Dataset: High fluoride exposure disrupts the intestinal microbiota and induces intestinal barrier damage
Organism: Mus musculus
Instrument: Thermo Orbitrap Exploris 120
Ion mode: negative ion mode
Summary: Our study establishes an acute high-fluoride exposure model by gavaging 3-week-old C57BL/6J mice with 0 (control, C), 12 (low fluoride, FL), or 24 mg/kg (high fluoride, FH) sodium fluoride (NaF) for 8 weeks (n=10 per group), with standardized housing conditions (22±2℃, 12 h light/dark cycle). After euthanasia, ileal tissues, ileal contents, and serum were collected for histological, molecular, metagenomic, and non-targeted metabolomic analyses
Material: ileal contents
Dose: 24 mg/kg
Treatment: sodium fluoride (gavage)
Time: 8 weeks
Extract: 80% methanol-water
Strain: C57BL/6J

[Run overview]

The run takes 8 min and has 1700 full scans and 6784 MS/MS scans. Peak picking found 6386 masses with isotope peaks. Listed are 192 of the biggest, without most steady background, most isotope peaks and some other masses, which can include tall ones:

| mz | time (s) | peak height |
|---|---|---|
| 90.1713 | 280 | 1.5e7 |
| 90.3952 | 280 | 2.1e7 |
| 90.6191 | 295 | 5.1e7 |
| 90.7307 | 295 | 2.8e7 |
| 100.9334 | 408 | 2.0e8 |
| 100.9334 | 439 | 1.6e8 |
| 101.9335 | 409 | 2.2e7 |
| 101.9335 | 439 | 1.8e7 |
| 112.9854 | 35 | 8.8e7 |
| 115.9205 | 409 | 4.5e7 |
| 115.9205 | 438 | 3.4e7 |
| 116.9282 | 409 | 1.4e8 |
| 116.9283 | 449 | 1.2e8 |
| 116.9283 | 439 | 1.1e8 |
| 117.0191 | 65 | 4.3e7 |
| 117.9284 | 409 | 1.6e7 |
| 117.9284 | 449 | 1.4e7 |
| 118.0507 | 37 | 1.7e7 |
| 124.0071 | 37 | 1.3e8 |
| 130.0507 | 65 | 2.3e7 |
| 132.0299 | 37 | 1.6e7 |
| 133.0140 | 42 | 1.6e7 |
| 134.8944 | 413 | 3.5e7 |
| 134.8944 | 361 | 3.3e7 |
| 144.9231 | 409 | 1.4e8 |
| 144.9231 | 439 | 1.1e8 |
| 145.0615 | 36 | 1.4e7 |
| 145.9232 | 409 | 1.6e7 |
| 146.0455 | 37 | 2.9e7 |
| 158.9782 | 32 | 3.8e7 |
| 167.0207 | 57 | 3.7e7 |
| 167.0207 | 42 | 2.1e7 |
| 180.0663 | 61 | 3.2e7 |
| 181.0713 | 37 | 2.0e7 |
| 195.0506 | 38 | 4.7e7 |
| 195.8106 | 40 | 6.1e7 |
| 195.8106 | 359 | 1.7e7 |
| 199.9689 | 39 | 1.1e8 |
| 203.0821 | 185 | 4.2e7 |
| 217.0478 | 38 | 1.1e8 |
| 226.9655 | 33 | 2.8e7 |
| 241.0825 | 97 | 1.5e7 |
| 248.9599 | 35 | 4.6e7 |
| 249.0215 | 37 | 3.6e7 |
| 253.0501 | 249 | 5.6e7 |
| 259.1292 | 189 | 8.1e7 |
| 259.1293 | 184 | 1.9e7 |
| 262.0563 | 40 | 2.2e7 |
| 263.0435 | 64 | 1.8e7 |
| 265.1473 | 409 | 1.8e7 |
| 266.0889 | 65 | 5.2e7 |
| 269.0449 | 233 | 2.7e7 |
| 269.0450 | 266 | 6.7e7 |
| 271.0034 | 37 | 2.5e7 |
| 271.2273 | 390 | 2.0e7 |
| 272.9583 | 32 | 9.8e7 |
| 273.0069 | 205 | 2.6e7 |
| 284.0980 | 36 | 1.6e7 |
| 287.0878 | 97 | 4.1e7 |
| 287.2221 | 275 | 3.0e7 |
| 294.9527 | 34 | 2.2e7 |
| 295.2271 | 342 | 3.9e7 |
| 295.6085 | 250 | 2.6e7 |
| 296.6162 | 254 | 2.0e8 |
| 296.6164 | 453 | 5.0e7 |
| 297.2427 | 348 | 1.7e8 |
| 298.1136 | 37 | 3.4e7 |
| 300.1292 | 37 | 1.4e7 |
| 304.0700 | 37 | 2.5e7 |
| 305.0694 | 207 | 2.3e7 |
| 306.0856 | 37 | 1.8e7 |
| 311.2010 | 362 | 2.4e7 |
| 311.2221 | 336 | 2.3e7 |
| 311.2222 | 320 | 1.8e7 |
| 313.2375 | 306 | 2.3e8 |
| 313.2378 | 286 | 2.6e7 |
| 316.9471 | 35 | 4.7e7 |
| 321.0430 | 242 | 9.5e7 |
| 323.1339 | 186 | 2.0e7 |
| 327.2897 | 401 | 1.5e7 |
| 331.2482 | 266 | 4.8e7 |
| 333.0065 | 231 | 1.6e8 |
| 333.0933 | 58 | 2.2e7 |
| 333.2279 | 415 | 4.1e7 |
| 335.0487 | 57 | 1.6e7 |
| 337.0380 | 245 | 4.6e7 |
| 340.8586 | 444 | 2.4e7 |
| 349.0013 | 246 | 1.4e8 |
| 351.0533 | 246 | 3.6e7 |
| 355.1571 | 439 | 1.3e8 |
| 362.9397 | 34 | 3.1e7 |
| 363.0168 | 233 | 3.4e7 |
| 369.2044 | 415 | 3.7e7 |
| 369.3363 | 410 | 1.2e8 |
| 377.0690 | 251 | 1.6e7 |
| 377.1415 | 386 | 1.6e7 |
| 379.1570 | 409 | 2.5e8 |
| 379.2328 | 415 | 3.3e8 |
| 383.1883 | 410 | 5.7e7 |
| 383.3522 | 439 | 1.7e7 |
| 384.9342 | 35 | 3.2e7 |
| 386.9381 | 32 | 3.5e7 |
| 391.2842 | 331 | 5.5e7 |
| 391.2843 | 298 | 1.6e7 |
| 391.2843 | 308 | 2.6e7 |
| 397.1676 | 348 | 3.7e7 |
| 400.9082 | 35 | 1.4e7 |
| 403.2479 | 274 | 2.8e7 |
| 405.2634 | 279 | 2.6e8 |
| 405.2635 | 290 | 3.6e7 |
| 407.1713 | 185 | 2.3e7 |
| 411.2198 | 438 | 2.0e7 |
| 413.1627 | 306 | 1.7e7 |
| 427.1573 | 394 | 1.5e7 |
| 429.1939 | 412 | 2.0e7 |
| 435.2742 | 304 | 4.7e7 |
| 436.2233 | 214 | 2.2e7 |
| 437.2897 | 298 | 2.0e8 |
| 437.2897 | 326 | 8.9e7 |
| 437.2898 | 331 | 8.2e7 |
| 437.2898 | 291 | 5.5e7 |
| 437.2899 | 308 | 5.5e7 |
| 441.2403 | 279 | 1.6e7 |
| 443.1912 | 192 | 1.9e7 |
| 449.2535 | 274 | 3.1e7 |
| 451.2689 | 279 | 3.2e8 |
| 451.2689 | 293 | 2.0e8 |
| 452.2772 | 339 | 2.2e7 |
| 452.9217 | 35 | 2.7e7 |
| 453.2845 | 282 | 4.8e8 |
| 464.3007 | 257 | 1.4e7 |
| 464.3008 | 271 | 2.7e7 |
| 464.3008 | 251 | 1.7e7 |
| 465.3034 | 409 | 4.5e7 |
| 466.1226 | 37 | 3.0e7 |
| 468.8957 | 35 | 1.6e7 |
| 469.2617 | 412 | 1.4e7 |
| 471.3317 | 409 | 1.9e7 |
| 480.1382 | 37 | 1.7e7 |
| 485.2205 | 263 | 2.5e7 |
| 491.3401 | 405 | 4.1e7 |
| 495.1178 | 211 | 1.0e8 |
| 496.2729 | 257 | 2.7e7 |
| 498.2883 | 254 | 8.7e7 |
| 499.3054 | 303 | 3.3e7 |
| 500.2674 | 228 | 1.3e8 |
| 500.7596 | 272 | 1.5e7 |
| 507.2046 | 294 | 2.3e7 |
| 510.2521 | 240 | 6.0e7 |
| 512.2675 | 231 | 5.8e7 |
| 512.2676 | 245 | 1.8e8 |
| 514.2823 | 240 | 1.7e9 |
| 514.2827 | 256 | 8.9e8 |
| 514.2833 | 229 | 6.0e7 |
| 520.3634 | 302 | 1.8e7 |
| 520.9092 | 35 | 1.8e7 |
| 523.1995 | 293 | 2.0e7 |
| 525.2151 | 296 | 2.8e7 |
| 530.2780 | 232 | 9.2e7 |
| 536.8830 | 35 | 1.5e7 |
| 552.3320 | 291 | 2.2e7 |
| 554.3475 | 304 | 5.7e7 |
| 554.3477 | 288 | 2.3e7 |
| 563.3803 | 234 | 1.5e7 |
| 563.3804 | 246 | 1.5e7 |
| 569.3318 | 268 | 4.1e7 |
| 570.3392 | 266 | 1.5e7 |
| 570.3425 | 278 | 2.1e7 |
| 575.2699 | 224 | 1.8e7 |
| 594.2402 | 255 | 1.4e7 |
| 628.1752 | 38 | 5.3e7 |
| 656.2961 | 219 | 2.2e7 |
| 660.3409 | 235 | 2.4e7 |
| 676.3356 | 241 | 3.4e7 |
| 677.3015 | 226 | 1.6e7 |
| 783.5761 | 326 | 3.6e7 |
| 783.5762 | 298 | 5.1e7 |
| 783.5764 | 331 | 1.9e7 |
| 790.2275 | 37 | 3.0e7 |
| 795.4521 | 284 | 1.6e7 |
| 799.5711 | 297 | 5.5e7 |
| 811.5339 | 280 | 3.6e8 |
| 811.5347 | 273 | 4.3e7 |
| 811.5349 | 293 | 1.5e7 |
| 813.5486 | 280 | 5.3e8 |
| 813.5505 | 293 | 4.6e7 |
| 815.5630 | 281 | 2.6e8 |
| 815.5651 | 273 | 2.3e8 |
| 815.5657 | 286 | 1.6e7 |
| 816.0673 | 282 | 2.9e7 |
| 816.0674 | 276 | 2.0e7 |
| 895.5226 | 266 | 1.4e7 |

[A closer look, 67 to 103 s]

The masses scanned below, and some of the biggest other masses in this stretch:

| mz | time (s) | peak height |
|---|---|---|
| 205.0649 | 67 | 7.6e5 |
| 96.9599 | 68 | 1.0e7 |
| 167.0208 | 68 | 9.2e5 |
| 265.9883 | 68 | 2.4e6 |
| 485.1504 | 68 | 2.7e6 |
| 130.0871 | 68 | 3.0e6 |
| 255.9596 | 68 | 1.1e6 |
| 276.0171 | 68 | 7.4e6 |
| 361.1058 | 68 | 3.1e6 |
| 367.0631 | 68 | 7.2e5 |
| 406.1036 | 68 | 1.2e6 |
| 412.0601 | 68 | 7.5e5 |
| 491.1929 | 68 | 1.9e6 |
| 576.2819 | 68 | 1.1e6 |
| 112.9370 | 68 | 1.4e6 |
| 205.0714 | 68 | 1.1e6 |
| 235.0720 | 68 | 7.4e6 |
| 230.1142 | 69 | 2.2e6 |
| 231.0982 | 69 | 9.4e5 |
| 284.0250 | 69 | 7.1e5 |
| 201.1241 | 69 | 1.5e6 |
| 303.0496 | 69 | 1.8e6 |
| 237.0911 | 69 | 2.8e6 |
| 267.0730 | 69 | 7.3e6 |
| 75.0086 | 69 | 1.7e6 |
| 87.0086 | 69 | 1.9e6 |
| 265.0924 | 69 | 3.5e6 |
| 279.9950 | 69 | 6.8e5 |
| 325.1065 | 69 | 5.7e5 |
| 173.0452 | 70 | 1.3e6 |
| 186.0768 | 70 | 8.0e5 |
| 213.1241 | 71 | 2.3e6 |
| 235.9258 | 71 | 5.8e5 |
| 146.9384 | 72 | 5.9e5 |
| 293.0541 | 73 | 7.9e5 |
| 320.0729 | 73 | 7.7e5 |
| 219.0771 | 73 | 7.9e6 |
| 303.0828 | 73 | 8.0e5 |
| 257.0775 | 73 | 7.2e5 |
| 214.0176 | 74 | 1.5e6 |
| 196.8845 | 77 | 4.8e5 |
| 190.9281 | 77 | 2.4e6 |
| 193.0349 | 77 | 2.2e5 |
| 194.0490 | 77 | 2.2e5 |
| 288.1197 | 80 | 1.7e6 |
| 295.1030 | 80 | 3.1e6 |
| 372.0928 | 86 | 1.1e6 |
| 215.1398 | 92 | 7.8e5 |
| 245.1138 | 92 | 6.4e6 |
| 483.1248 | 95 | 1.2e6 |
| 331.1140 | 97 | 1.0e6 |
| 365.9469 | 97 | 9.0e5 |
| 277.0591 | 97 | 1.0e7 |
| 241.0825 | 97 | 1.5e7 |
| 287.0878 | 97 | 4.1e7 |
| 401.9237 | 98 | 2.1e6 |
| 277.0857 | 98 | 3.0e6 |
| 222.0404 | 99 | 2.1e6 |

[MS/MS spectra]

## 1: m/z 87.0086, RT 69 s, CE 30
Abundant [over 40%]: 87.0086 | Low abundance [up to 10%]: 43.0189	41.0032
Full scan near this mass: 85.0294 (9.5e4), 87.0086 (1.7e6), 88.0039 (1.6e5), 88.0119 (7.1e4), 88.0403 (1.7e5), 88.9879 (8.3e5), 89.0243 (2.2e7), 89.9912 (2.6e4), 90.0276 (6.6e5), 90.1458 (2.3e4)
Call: Ion formula C3H3O3-; adduct and structure open.
Assigned peaks:
41.0032: C2HO- loss of CH2O2
43.0189: C2H3O- loss of CO2
87.0086: C3H3O3- (precursor)

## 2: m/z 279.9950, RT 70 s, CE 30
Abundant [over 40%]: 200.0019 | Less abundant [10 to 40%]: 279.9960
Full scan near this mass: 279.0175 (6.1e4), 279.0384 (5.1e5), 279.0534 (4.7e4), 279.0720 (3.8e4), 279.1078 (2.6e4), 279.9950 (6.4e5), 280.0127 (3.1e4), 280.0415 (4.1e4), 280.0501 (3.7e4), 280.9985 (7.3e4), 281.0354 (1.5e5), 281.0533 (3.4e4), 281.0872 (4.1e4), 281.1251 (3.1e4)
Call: Best ion formula, uncertain: C8H10NO6S2-.
Assigned peaks:
200.0019: C7H6NO4S- loss of CH4O2S
279.9960: C8H10NO6S2- (precursor)

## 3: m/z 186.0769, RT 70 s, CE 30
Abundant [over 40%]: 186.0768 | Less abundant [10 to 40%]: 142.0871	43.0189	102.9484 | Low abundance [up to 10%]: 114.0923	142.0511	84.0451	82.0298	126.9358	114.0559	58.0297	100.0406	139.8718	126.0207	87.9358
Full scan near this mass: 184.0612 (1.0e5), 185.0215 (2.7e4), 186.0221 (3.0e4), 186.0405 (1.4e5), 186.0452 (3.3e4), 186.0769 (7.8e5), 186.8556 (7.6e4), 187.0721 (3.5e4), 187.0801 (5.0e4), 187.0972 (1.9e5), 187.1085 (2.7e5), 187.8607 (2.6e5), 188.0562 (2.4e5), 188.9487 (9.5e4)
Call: Ion C8H12NO4-, likely [M-H]- of C8H13NO4; structure open.
Assigned peaks:
43.0189: C2H3O-
58.0297: C2H4NO-
82.0298: C4H4NO-
84.0451: C4H6NO-
100.0406: C4H6NO2- loss of C4H6O2
114.0559: C5H8NO2- loss of C3H4O2
114.0923: C6H12NO- loss of C2O3
142.0511: C6H8NO3- loss of C2H4O
142.0871: C7H12NO2- loss of CO2
186.0768: C8H12NO4- (precursor)

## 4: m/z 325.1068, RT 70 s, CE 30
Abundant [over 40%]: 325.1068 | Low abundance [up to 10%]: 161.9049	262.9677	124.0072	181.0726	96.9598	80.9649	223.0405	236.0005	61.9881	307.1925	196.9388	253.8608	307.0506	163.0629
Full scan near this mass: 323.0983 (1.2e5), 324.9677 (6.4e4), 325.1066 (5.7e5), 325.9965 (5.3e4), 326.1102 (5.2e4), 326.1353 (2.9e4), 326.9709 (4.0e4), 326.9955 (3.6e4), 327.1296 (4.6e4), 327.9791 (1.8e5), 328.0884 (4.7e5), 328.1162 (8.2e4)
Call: Ion formula C11H21N2O7S-; adduct and structure open. This scan alone may not settle the call.

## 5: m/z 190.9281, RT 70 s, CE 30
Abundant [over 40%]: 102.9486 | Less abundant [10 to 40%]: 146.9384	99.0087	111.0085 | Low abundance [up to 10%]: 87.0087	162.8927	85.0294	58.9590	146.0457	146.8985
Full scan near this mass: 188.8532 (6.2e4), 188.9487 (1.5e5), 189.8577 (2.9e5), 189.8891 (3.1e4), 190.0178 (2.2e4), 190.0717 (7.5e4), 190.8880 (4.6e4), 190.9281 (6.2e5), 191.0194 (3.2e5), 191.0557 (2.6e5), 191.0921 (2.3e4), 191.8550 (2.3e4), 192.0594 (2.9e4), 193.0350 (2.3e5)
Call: Likely inorganic or metal-containing ion. The spectrum may be mixed.

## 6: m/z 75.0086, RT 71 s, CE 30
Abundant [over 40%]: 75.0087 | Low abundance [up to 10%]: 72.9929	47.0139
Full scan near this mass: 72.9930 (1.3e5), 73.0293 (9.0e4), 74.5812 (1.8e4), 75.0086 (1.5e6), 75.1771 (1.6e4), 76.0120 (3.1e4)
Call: Ion formula C2H3O3-; adduct and structure open. This scan alone may not settle the call.

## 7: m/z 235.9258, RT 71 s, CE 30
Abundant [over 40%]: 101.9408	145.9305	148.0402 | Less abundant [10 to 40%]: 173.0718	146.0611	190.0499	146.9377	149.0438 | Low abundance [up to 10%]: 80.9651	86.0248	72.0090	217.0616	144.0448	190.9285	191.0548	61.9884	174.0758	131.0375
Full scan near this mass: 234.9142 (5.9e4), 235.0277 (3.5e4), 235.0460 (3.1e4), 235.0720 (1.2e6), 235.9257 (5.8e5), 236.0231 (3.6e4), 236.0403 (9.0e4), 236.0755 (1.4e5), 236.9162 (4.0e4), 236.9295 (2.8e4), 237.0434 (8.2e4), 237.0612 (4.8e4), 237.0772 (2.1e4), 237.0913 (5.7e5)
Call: Likely inorganic or metal-containing ion. This scan alone may not settle the call.

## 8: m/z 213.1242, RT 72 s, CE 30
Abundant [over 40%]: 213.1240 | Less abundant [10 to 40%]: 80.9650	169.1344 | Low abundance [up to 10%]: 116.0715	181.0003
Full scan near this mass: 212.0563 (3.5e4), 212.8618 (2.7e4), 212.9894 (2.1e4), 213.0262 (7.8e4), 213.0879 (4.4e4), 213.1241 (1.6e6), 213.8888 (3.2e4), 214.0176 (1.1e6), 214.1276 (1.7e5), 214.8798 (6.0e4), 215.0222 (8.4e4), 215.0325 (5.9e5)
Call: Ion formula C10H17N2O3-; adduct and structure open.

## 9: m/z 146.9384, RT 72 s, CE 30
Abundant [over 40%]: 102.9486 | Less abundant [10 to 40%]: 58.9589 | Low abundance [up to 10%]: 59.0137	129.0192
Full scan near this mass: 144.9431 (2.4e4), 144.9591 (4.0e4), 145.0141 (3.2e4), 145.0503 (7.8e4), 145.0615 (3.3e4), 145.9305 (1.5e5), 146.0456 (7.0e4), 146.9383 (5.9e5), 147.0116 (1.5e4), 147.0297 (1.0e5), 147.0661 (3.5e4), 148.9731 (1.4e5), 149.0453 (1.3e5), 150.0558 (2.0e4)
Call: Likely iron adduct ion: FeC2H3O4-.

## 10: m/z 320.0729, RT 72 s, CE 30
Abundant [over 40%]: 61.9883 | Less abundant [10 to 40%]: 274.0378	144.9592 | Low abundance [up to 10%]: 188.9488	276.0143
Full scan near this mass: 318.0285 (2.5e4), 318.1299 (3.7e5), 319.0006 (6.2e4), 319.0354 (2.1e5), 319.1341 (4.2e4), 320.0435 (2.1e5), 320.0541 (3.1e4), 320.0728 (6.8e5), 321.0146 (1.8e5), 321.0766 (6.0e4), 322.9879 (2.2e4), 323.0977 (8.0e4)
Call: Ranked ion formulas (unconfirmed): C10H14N3O9-, score 0.35. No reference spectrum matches.

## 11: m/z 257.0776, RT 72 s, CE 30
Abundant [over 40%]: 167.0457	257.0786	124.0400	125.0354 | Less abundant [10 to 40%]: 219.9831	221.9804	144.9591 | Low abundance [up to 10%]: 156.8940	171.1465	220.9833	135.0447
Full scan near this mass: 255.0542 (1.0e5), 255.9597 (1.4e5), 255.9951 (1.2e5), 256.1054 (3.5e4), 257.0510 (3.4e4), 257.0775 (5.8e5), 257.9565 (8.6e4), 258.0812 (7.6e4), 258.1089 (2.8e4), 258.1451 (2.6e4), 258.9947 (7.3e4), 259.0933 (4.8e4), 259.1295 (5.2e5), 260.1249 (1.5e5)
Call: [M-H]- of C10H14N2O6; best candidate, uncertain: 5-Methyluridine, Cc1cn(C2OC(CO)C(O)C2O)c(=O)[nH]c1=O. Class: Pyrimidine nucleosides.
Candidates for C10H14N2O6 [M-H]-, with the chance of each:
5-Methyluridine, Cc1cn(C2OC(CO)C(O)C2O)c(=O)[nH]c1=O (0.56)
Cc1cn(C2OCC(O)(CO)C2O)c(=O)[nH]c1=O (0.05)
Cc1cn(C2(O)COC(CO)C2O)c(=O)[nH]c1=O (0.03)
5-methyl-1-(3,4,5-trihydroxyoxan-2-yl)pyrimidine-2,4-dione, Cc1cn(C2OCC(O)C(O)C2O)c(=O)[nH]c1=O (0.03)
Cc1c(C2OC(CO)C(O)C2O)[nH]c(=O)[nH]c1=O (0.03)
something else (0.30)
Assigned peaks:
124.0400: C6H6NO2-
125.0354: C5H5N2O2-
135.0447: C8H7O2-
167.0457: C7H7N2O3- loss of C3H6O3
257.0786: C10H13N2O6- (precursor)

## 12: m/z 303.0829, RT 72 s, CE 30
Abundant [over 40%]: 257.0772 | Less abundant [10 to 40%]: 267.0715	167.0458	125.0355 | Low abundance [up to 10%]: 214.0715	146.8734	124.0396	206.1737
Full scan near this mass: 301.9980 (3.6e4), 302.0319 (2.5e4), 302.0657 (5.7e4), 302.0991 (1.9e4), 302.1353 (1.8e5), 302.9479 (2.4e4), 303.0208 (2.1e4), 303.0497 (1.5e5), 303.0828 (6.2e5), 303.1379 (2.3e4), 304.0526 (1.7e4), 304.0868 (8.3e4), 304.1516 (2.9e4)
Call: Elutes with scan 11, and the two masses fit one molecule, C10H14N2O6, as [M-H]- there and [M+HCOO]- here. Neutral formula C10H14N2O6 ([M+HCOO]-); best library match 5-Methyluridine, SMILES Cc1cn(C2OC(CO)C(O)C2O)c(=O)[nH]c1=O. (Nucleosides, nucleotides, and analogues / Pyrimidine nucleosides).
Assigned peaks:
124.0396: C6H6NO2-
125.0355: C5H5N2O2-
167.0458: C7H7N2O3-
214.0715: C9H12NO5- loss of C2H3NO3
257.0772: C10H13N2O6- loss of CH2O2

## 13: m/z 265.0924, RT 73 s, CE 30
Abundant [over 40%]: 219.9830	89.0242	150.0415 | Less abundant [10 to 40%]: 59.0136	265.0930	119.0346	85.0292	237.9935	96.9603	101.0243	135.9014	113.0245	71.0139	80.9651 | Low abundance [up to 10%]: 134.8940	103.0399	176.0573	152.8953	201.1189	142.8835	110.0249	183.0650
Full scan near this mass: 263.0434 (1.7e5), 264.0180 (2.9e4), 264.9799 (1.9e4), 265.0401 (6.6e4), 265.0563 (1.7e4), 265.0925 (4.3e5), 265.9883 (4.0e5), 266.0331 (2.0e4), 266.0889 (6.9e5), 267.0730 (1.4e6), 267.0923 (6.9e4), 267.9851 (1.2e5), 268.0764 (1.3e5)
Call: Ion C10H17O8-, likely [M-H]- of C10H18O8; structure open.
Assigned peaks:
59.0136: C2H3O2-
71.0139: C3H3O2-
85.0292: C4H5O2-
89.0242: C3H5O3-
101.0243: C4H5O3-
103.0399: C4H7O3-
113.0245: C5H5O3-
119.0346: C4H7O4-
183.0650: C9H11O4-
265.0930: C10H17O8- (precursor)

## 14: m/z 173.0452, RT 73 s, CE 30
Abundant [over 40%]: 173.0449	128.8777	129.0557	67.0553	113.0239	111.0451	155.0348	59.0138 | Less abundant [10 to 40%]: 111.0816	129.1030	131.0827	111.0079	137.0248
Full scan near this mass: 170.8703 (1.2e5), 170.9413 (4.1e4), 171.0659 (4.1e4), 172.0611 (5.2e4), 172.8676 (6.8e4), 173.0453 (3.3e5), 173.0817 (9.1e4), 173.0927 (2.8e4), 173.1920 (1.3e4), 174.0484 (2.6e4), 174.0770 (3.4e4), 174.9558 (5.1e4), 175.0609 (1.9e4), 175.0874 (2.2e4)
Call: Ion formula C7H9O5-; adduct and structure open.
Assigned peaks:
59.0138: C2H3O2-
67.0553: C5H7-
111.0079: C5H3O3- loss of C2H6O2
111.0451: C6H7O2- loss of CH2O3
113.0239: C5H5O3- loss of C2H4O2
129.0557: C6H9O3- loss of CO2
137.0248: C7H5O3- loss of 2 H2O
155.0348: C7H7O4- loss of H2O
173.0449: C7H9O5- (precursor)

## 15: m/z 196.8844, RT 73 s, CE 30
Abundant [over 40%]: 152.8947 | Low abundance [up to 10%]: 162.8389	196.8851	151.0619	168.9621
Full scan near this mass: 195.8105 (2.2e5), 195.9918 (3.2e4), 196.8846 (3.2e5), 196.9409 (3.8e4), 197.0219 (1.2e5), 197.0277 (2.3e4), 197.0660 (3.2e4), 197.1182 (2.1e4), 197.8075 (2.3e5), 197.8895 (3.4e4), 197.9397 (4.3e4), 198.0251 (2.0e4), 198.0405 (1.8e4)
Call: Likely inorganic or metal-containing ion.

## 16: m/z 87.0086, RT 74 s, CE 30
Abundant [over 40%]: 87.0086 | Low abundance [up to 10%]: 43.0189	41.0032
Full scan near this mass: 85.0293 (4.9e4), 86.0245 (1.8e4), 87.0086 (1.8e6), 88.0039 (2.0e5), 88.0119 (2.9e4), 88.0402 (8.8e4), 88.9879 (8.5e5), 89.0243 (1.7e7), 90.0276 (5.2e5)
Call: Ion formula C3H3O3-; adduct and structure open.
Assigned peaks:
41.0032: C2HO- loss of CH2O2
43.0189: C2H3O- loss of CO2
87.0086: C3H3O3- (precursor)

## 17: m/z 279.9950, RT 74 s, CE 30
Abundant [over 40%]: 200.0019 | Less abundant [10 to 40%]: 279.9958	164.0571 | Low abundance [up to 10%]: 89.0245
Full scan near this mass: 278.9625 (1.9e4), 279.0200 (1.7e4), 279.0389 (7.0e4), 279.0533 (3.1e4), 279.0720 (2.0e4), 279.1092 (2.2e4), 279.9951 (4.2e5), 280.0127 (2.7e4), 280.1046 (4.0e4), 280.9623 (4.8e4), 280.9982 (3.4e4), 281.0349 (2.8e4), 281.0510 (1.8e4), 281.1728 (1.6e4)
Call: Best ion formula, uncertain: C8H10NO6S2-.
Assigned peaks:
89.0245: C3H5O3-
200.0019: C7H6NO4S- loss of CH4O2S
279.9958: C8H10NO6S2- (precursor)

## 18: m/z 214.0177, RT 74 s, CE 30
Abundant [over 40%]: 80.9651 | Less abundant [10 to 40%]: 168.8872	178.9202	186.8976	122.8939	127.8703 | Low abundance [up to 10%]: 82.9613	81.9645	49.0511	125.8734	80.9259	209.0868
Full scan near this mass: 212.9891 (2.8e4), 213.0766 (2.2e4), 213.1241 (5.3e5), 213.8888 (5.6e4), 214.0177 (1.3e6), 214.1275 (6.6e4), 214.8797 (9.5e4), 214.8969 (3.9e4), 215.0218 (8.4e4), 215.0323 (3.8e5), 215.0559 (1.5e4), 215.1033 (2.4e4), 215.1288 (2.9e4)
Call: Ion C8H8NO4S-, likely [M-H]- of C8H9NO4S; structure open. Much of the strong signal is not assigned to this ion.

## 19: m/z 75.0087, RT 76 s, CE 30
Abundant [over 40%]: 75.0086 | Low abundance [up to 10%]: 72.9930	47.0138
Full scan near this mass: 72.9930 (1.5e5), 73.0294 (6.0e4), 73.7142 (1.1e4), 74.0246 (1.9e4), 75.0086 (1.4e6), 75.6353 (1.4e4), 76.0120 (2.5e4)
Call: Ion formula C2H3O3-; adduct and structure open. This scan alone may not settle the call.

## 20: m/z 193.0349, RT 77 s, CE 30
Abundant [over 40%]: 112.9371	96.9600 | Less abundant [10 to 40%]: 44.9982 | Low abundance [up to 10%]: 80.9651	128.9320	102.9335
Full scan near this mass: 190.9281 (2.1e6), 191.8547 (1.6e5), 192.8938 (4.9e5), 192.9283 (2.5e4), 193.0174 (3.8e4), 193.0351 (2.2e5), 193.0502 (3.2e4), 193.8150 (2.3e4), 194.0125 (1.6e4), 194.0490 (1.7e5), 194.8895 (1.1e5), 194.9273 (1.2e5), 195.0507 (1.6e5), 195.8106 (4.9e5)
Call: Best ion formula, uncertain: C6H9O7-. Much of the strong signal is not assigned to this ion. The spectrum may be mixed.

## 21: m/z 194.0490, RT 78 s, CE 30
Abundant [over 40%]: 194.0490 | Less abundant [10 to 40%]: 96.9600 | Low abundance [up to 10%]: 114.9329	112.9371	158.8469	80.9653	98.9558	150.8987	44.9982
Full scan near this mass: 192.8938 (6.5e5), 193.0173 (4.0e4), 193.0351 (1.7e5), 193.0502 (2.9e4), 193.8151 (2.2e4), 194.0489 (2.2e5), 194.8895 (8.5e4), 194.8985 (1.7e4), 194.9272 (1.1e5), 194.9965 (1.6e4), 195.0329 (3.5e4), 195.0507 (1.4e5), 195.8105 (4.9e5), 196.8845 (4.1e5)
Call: Formula: undetermined. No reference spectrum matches.

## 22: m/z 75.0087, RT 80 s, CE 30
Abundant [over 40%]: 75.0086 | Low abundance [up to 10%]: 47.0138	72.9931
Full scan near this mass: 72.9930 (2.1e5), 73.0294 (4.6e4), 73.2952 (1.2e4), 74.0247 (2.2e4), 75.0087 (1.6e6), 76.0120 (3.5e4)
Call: Ion C2H3O3-, likely [M-H]- of C2H4O3; structure open. This scan alone may not settle the call.
Candidates for C2H4O3 [M-H]-, with the chance of each:
Glycolic acid, O=C(O)CO (0.43)
oxirane-2,3-diol, OC1OC1O (0.07)
Peracetic acid, CC(=O)OO (0.07)
something else (0.43)
Assigned peaks:
47.0138: CH3O2- loss of CO
75.0086: C2H3O3- (precursor)

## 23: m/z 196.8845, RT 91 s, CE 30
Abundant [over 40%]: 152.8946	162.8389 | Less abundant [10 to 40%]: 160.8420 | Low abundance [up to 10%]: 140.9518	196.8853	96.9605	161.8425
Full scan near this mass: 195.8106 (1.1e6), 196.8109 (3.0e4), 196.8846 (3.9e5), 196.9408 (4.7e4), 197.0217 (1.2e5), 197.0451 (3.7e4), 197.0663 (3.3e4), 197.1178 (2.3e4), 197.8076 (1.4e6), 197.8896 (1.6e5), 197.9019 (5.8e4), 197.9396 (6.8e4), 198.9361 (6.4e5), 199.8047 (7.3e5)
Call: Likely inorganic or metal-containing ion.

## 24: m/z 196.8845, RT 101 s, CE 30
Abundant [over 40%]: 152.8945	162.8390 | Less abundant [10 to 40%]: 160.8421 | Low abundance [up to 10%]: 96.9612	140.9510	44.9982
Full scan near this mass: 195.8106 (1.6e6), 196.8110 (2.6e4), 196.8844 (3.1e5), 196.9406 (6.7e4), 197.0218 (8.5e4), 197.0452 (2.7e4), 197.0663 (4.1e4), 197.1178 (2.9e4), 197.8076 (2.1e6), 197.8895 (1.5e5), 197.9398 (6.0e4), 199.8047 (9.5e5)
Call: Likely inorganic or metal-containing ion.

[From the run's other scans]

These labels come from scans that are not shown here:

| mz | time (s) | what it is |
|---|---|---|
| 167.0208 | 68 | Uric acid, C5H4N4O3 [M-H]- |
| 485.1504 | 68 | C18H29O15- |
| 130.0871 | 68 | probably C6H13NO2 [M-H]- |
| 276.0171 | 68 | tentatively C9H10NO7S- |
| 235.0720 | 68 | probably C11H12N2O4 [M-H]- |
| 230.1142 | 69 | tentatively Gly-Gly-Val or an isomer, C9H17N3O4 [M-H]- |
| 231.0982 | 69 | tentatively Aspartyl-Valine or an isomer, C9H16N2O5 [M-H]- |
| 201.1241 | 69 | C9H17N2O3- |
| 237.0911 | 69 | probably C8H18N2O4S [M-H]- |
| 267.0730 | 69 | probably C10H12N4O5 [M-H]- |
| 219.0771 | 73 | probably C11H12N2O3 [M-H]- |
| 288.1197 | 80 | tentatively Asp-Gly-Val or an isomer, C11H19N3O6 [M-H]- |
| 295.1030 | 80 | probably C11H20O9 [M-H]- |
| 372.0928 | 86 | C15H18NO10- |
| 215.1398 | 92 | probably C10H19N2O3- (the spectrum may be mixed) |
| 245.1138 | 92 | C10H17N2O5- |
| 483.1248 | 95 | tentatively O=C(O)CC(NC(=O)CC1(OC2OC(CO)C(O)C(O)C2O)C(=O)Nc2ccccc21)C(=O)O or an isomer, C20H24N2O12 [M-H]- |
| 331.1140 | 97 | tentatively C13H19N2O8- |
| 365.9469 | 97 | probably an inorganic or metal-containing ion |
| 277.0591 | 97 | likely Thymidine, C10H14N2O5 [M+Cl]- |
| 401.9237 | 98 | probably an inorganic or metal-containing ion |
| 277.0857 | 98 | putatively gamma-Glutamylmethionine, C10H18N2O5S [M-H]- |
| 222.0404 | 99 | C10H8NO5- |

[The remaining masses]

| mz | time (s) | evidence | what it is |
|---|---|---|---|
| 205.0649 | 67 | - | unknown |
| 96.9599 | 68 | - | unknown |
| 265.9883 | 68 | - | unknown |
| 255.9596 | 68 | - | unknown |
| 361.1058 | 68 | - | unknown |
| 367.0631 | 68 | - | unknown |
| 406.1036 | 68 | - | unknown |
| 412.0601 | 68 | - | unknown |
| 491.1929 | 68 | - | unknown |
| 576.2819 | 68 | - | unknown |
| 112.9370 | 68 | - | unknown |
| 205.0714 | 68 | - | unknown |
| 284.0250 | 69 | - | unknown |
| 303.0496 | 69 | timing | probably [M+Cl]- of the molecule that gives 267.0730 (C10H12N4O5) |
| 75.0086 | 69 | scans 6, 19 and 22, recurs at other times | probably C2H4O3 [M-H]- (perhaps background, or a peak's tail) |
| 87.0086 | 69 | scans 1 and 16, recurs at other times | C3H3O3- (perhaps background, or a peak's tail) |
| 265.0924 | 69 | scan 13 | probably C10H18O8 [M-H]- |
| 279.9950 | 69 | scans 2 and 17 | tentatively C8H10NO6S2- |
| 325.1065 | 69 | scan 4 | probably C11H21N2O7S- |
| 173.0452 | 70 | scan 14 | C7H9O5- |
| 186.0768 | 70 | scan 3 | probably C8H13NO4 [M-H]- |
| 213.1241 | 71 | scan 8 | probably C10H17N2O3- |
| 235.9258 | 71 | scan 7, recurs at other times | probably an inorganic or metal-containing ion (perhaps background, or a peak's tail) |
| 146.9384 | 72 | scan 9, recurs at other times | probably an iron adduct ion (perhaps background, or a peak's tail) |
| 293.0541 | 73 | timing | probably [M+Cl]- of the molecule that gives 303.0828 (putatively 5-Methyluridine) |
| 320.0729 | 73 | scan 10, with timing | probably [M+NO3]- of the molecule that gives 303.0828 (putatively 5-Methyluridine) |
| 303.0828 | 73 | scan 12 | putatively 5-Methyluridine, C10H14N2O6 [M+HCOO]- |
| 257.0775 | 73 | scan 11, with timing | probably [M-H]- of the molecule that gives 303.0828 (putatively 5-Methyluridine) |
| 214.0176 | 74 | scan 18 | probably C8H9NO4S [M-H]- (the spectrum may be mixed) |
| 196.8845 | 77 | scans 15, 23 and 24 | probably an inorganic or metal-containing ion |
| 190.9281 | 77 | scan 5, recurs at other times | probably an inorganic or metal-containing ion (perhaps background, or a peak's tail) |
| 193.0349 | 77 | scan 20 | tentatively C6H9O7- (the spectrum may be mixed) |
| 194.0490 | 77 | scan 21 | unknown |
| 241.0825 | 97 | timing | probably [M-H]- of the molecule that gives 277.0591 (likely Thymidine) |
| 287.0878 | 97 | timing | probably [M+HCOO]- of the molecule that gives 277.0591 (likely Thymidine) |

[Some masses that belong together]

- At 69 s, 2 masses probably come from one molecule, C10H12N4O5: 267.0730 [M-H]- and 303.0496 [M+Cl]-.
- At 73 s, 4 masses probably come from one molecule, putatively 5-Methyluridine (C10H14N2O6): 303.0828 [M+HCOO]-, 257.0775 [M-H]-, 293.0541 [M+Cl]- and 320.0729 [M+NO3]-.
- At 97 s, 3 masses probably come from one molecule, likely Thymidine (C10H14N2O5): 277.0591 [M+Cl]-, 241.0825 [M-H]- and 287.0878 [M+HCOO]-.